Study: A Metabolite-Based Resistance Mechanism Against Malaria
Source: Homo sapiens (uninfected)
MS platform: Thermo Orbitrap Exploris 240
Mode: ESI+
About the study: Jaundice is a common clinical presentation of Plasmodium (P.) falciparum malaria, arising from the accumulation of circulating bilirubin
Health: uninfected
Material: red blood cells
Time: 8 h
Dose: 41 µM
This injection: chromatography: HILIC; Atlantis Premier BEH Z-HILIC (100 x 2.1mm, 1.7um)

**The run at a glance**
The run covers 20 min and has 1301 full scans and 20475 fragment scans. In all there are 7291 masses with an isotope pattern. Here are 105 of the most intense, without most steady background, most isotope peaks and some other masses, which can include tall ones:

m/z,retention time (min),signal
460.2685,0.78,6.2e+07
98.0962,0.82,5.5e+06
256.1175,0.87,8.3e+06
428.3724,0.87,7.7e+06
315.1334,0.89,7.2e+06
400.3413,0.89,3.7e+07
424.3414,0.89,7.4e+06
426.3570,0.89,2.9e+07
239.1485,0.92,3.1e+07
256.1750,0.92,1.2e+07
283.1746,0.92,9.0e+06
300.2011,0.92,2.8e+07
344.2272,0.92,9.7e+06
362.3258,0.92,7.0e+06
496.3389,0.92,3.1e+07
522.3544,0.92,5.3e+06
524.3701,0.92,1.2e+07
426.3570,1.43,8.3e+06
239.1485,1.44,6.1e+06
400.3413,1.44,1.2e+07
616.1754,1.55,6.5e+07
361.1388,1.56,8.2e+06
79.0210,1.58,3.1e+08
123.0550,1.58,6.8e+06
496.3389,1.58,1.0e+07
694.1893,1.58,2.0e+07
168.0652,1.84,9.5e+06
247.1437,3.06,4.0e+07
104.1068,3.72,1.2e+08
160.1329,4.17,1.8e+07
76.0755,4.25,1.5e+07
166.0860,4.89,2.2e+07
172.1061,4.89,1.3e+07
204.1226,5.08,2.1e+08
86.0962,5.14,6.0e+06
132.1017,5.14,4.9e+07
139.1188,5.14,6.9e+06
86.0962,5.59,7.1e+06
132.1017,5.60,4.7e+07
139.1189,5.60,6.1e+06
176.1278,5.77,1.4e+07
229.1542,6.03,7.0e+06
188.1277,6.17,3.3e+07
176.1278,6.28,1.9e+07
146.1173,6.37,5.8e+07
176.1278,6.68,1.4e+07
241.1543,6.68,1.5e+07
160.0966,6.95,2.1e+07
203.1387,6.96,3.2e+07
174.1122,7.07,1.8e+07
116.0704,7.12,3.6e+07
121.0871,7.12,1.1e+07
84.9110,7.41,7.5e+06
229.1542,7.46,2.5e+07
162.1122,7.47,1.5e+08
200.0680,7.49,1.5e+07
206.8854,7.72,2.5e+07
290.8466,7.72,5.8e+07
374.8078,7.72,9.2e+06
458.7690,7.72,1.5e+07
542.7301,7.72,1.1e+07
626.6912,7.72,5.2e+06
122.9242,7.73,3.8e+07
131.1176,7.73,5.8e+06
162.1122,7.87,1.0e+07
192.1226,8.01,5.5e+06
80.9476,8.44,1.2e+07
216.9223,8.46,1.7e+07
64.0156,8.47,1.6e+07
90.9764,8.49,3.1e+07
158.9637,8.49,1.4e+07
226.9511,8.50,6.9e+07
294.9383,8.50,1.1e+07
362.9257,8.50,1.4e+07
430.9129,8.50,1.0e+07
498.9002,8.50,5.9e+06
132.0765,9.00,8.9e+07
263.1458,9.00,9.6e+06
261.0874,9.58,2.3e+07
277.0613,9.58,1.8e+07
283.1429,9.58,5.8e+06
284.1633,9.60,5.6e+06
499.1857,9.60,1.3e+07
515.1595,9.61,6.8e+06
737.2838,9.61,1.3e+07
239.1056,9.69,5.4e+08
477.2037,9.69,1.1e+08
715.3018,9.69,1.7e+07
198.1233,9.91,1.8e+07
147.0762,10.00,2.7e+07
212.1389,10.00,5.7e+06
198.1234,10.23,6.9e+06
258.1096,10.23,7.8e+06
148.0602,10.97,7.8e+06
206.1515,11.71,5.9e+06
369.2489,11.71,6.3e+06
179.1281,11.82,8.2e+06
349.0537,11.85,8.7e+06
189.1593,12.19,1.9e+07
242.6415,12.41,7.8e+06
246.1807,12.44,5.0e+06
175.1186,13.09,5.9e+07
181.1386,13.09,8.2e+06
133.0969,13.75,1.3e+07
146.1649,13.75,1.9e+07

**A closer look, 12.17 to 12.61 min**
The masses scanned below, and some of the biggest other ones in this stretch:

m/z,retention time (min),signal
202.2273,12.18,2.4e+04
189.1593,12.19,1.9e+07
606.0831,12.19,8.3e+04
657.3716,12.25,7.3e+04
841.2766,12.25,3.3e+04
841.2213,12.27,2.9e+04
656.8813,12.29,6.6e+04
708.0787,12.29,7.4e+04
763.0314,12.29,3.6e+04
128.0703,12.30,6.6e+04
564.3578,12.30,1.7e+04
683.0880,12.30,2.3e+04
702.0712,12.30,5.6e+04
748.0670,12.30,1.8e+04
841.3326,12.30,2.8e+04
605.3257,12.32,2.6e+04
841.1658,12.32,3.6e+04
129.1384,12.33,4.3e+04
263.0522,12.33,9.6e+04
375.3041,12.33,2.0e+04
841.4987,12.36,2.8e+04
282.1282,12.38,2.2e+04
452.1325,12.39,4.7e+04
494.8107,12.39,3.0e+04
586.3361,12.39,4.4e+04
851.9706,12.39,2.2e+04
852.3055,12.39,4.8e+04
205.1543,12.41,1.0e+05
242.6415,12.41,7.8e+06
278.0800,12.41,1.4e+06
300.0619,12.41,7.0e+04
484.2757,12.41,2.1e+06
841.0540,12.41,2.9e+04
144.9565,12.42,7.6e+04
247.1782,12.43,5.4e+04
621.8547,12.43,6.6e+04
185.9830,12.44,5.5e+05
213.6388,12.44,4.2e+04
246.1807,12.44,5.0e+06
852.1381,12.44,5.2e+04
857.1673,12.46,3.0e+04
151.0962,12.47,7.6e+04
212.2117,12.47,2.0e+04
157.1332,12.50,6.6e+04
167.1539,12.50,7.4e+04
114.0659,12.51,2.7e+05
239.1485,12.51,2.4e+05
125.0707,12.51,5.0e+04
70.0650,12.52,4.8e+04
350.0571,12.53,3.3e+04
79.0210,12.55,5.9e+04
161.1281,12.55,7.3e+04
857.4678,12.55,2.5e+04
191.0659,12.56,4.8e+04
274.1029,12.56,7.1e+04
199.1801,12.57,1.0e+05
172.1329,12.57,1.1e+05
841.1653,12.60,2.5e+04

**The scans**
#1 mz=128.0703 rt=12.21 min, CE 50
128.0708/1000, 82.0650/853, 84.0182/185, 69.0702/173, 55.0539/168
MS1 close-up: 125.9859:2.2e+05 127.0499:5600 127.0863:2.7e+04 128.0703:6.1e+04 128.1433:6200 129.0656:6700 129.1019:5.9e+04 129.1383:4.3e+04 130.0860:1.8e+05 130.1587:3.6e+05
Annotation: The ion is C6H10NO2+.
Fragment ions:
- 55.0539: C4H7+
- 69.0702: C5H9+
- 82.0650: C5H8N+
- 128.0708: C6H10NO2+ (precursor)
Chance of each structure:
- O=C(O)C1=NCCCC1 as [M+H]+ 31%
- Isoguvacine, O=C(O)C1=CCNCC1 as [M+H]+ 7%
- O=C(O)C1CCC(O)CN1 as [M+H-H2O]+ 4%
- 4-Methylene-proline, C=C1CNC(C(=O)O)C1 as [M+H]+ 4%
- something else 54%

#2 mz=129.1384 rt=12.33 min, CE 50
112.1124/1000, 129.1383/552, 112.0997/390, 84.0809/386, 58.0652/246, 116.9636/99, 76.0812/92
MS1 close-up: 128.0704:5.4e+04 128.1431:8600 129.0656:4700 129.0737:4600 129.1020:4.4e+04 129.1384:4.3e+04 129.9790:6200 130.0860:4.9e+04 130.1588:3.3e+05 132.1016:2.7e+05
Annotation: Ion C7H17N2+, likely [M+H]+ of C7H16N2; structure open. The spectrum may be mixed.
Fragment ions:
- 58.0652: C3H8N+
- 84.0809: C5H10N+
- 112.1124: C7H14N+
- 129.1383: C7H17N2+ (precursor)
Chance of each structure for C7H16N2 [M+H]+:
- 3-pyrrolidin-1-ylpropan-1-amine, NCCCN1CCCC1 11%
- something else 89%

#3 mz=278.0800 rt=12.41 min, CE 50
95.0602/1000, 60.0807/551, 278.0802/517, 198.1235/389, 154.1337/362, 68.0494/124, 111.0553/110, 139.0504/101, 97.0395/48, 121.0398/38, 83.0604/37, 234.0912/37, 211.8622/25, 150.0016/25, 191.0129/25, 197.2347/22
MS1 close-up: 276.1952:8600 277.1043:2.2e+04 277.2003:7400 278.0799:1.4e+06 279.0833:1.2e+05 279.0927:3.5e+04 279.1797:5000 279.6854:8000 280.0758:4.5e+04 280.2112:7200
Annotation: Ion C9H16N3O5S+, likely [M]+ of C9H16N3O5S; structure open. Likely class: Carboxylic acids and derivatives.
Fragment ions:
- 60.0807: C3H10N+
- 68.0494: C4H6N+
- 95.0602: C5H7N2+
- 97.0395: C4H5N2O+
- 111.0553: C5H7N2O+
- 139.0504: C6H7N2O2+
- 154.1337: C8H16N3+
- 198.1235: C9H16N3O2+
- 278.0802: C9H16N3O5S+ (precursor)
Chance of each structure:
- C[N+](C)(C)C(Cc1cnc(S(=O)(=O)O)[nH]1)C(=O)[O-] as [M]+ 15%
- C[N+](C)(C)C(Cc1cn(S(=O)(=O)O)cn1)C(=O)O as [M]+ (in silico) 9%
- something else 76%

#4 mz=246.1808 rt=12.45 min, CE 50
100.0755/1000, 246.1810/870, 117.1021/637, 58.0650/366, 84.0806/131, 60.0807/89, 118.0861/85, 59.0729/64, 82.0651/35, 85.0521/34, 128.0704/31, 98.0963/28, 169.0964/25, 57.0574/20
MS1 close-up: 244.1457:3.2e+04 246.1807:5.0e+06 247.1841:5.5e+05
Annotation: Ion C11H24N3O3+, likely [M]+ of C11H24N3O3; structure open. Likely class: Carboxylic acids and derivatives.
Fragment ions:
- 58.0650: C3H8N+
- 60.0807: C3H10N+
- 84.0806: C5H10N+
- 100.0755: C5H10NO+
- 117.1021: C5H13N2O+
- 118.0861: C5H12NO2+
- 246.1810: C11H24N3O3+ (precursor)
Chance of each structure for C11H24N3O3 [M]+:
- C[N+](C)(C)CC(=O)NCCCCC(N)C(=O)O 22%
- C[N+](C)(C)CC(=O)NC(CCCCN)C(=O)O (in silico) 12%
- something else 66%

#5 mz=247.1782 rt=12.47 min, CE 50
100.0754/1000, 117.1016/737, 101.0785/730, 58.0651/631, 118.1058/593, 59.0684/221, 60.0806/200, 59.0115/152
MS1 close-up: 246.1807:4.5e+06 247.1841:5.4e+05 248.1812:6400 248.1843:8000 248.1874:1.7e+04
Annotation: Not annotated. The spectrum may be mixed.

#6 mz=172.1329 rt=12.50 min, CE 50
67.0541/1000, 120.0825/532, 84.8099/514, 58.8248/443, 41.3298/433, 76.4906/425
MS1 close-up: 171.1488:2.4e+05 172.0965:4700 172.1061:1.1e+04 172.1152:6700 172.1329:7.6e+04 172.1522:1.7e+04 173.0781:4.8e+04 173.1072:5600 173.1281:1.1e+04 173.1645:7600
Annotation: The ion is C9H18NO2+. This scan alone may not settle the call. Much of the strong signal is not assigned to this ion.

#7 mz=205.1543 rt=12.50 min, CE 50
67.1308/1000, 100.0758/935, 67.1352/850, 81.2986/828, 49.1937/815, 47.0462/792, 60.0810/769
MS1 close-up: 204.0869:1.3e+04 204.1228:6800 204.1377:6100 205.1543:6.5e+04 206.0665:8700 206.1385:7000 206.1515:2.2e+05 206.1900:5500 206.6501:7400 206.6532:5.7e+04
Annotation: Ion formula probably C9H21N2O3+. Much of the strong signal is not assigned to this ion.

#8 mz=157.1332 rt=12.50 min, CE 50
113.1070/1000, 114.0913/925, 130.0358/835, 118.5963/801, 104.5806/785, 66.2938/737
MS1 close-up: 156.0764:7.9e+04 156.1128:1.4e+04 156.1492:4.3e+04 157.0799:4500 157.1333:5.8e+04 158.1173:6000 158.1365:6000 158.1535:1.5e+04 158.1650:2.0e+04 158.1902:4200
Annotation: Ion C8H17N2O+, likely [M+H]+ of C8H16N2O; structure open. Much of the strong signal is not assigned to this ion.

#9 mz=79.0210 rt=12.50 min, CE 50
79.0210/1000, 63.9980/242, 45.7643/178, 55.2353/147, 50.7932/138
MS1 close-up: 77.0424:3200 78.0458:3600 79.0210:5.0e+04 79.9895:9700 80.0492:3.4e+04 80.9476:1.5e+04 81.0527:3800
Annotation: The ion is C2H7OS+. This scan alone may not settle the call.

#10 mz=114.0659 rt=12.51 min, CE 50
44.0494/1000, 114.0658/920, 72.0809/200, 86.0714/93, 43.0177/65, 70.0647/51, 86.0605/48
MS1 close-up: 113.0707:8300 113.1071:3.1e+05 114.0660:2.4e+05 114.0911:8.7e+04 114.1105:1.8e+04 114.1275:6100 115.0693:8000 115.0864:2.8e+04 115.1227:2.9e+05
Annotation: Likely Creatinine, CN1CC(=O)NC1=N (C4H7N3O, [M+H]+). Likely class: Carboxylic acids and derivatives.
Fragment ions:
- 43.0177: C2H3O+
- 44.0494: C2H6N+
- 86.0714: C3H8N3+
- 114.0658: C4H8N3O+ (precursor)
Chance of each structure for C4H7N3O [M+H]+:
- Creatinine, CN1CC(=O)NC1=N 87%
- something else 13%

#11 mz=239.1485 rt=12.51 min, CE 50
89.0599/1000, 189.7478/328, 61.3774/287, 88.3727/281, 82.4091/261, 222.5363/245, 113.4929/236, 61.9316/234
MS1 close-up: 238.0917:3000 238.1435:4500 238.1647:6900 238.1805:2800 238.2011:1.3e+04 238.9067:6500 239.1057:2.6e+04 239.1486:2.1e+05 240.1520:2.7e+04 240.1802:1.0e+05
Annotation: The ion is C10H23O6+. This scan alone may not settle the call. Much of the strong signal is not assigned to this ion.

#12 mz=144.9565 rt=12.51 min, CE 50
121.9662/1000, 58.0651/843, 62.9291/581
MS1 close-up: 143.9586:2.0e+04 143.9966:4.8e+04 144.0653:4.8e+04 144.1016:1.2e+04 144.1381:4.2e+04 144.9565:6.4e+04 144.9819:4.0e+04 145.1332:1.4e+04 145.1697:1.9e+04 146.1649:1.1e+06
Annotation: Likely inorganic or metal-containing ion. The spectrum may be mixed.

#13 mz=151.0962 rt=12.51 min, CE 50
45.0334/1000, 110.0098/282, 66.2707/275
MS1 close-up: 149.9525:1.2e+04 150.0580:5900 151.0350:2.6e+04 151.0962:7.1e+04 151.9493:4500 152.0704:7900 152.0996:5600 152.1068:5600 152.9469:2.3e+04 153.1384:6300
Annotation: The ion is C6H15O4+.
Fragment ions:
- 45.0334: C2H5O+
Chance of each structure for C6H14O4 [M+H]+:
- Triethylene glycol, OCCOCCOCCO 7%
- 2,4-dimethoxybutane-1,3-diol, COCC(O)C(CO)OC 4%
- something else 89%

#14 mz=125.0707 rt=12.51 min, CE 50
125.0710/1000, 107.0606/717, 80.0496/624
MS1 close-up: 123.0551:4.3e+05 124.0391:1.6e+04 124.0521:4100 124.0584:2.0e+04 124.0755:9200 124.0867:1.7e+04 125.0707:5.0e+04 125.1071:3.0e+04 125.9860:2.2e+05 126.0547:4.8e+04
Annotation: Ion C6H9N2O+, likely [M+H]+ of C6H8N2O; structure open. This scan alone may not settle the call.
Fragment ions:
- 80.0496: C5H6N+
- 107.0606: C6H7N2+
- 125.0710: C6H9N2O+ (precursor)
Chance of each structure for C6H8N2O [M+H]+:
- 2,4-diaminophenol, Nc1ccc(O)c(N)c1 31%
- something else 69%

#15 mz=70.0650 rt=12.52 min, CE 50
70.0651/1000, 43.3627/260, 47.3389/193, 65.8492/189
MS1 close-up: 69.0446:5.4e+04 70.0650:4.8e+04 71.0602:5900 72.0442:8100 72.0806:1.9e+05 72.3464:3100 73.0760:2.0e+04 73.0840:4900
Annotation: The ion is C4H8N+. Possibly formed in the source.

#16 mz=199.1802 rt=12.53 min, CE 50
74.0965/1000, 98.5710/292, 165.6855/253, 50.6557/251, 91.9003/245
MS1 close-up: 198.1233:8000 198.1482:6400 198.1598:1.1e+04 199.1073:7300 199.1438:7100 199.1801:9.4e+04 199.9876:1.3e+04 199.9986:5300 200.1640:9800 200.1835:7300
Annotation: The ion is C11H23N2O+. This scan alone may not settle the call. Much of the strong signal is not assigned to this ion.

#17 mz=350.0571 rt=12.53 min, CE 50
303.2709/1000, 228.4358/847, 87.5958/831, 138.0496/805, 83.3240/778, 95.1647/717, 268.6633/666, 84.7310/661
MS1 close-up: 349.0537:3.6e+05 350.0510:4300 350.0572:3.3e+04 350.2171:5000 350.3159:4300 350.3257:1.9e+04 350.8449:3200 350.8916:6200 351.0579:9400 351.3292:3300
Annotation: The ion is C10H14N4O8P+. What was isolated is the M+1 isotope of that ion. The spectrum may be mixed.

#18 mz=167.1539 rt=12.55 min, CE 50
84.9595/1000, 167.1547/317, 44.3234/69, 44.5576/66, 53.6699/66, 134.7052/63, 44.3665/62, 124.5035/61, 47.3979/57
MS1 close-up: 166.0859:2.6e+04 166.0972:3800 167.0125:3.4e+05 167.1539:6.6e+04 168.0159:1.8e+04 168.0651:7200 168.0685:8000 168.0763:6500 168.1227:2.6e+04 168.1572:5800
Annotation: Likely inorganic or metal-containing ion. This scan alone may not settle the call. The spectrum may be mixed.

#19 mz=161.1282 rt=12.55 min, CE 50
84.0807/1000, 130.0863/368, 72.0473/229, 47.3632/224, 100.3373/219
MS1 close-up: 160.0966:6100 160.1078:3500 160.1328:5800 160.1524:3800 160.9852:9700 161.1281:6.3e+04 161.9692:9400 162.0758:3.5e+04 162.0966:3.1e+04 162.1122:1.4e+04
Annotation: The ion is C7H17N2O2+.
Fragment ions:
- 84.0807: C5H10N+
- 130.0863: C6H12NO2+

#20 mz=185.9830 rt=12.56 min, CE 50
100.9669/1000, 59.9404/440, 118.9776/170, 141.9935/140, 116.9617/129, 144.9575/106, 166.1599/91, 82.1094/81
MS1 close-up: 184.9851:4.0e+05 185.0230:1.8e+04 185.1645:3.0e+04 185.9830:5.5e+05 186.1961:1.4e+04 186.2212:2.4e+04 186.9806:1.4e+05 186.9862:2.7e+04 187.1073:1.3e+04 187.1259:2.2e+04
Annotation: Likely inorganic or metal-containing ion.

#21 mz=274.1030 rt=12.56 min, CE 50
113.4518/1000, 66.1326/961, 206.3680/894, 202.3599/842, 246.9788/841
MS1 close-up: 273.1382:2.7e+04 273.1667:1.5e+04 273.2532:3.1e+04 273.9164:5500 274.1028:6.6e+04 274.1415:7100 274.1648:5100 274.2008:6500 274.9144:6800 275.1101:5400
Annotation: Ion formula probably C10H16N3O6+. This scan alone may not settle the call. Much of the strong signal is not assigned to this ion.

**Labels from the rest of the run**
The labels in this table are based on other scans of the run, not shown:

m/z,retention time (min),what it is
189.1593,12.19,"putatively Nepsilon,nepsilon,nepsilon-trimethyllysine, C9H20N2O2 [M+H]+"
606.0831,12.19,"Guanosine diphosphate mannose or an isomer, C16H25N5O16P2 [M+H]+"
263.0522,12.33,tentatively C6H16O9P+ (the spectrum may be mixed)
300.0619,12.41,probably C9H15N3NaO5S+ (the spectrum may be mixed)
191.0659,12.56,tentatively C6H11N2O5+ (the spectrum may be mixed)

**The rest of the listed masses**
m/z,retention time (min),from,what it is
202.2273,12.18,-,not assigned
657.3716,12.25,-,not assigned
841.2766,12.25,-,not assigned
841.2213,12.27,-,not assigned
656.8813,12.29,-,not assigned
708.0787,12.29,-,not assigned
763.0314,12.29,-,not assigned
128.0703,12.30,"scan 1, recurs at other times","C6H10NO2+ (perhaps background, or a peak's tail)"
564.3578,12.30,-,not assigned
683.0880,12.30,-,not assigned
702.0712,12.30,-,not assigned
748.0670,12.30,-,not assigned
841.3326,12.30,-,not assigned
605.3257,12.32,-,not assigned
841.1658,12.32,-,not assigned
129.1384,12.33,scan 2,probably C7H16N2 [M+H]+ (the spectrum may be mixed)
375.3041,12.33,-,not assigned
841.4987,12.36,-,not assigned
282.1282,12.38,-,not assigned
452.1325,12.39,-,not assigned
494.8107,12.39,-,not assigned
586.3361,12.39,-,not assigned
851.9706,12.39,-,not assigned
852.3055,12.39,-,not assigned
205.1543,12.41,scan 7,tentatively C9H21N2O3+ (the spectrum may be mixed)
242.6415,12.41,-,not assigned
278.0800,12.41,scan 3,probably C9H16N3O5S [M]+
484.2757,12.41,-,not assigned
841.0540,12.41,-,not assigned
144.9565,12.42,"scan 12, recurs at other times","probably an inorganic or metal-containing ion (perhaps background, or a peak's tail)"
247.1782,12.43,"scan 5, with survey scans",probably an isotope peak of 246.1807
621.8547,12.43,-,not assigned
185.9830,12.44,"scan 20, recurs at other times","probably an inorganic or metal-containing ion (perhaps background, or a peak's tail)"
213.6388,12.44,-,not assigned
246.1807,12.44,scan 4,probably C11H24N3O3 [M]+
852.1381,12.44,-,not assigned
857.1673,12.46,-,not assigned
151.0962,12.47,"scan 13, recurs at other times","C6H15O4+ (perhaps background, or a peak's tail)"
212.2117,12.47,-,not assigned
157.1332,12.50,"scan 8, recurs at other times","probably C8H16N2O [M+H]+ (the spectrum may be mixed) (perhaps background, or a peak's tail)"
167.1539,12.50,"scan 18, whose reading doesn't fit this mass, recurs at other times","not assigned (perhaps background, or a peak's tail)"
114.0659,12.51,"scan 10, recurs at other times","likely Creatinine, C4H7N3O [M+H]+ (perhaps background, or a peak's tail)"
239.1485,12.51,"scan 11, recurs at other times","probably C10H23O6+ (the spectrum may be mixed) (perhaps background, or a peak's tail)"
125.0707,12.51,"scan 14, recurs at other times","probably C6H8N2O [M+H]+ (perhaps background, or a peak's tail)"
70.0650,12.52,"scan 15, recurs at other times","probably C4H8N+ (perhaps background, or a peak's tail)"
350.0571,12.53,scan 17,perhaps an isotope peak of C10H14N4O8P+
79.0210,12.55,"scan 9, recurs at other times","probably C2H7OS+ (perhaps background, or a peak's tail)"
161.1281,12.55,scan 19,C7H17N2O2+
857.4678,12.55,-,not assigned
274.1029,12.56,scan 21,tentatively C10H16N3O6+ (the spectrum may be mixed)
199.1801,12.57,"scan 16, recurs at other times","probably C11H23N2O+ (the spectrum may be mixed) (perhaps background, or a peak's tail)"
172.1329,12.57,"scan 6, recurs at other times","probably C9H18NO2+ (the spectrum may be mixed) (perhaps background, or a peak's tail)"
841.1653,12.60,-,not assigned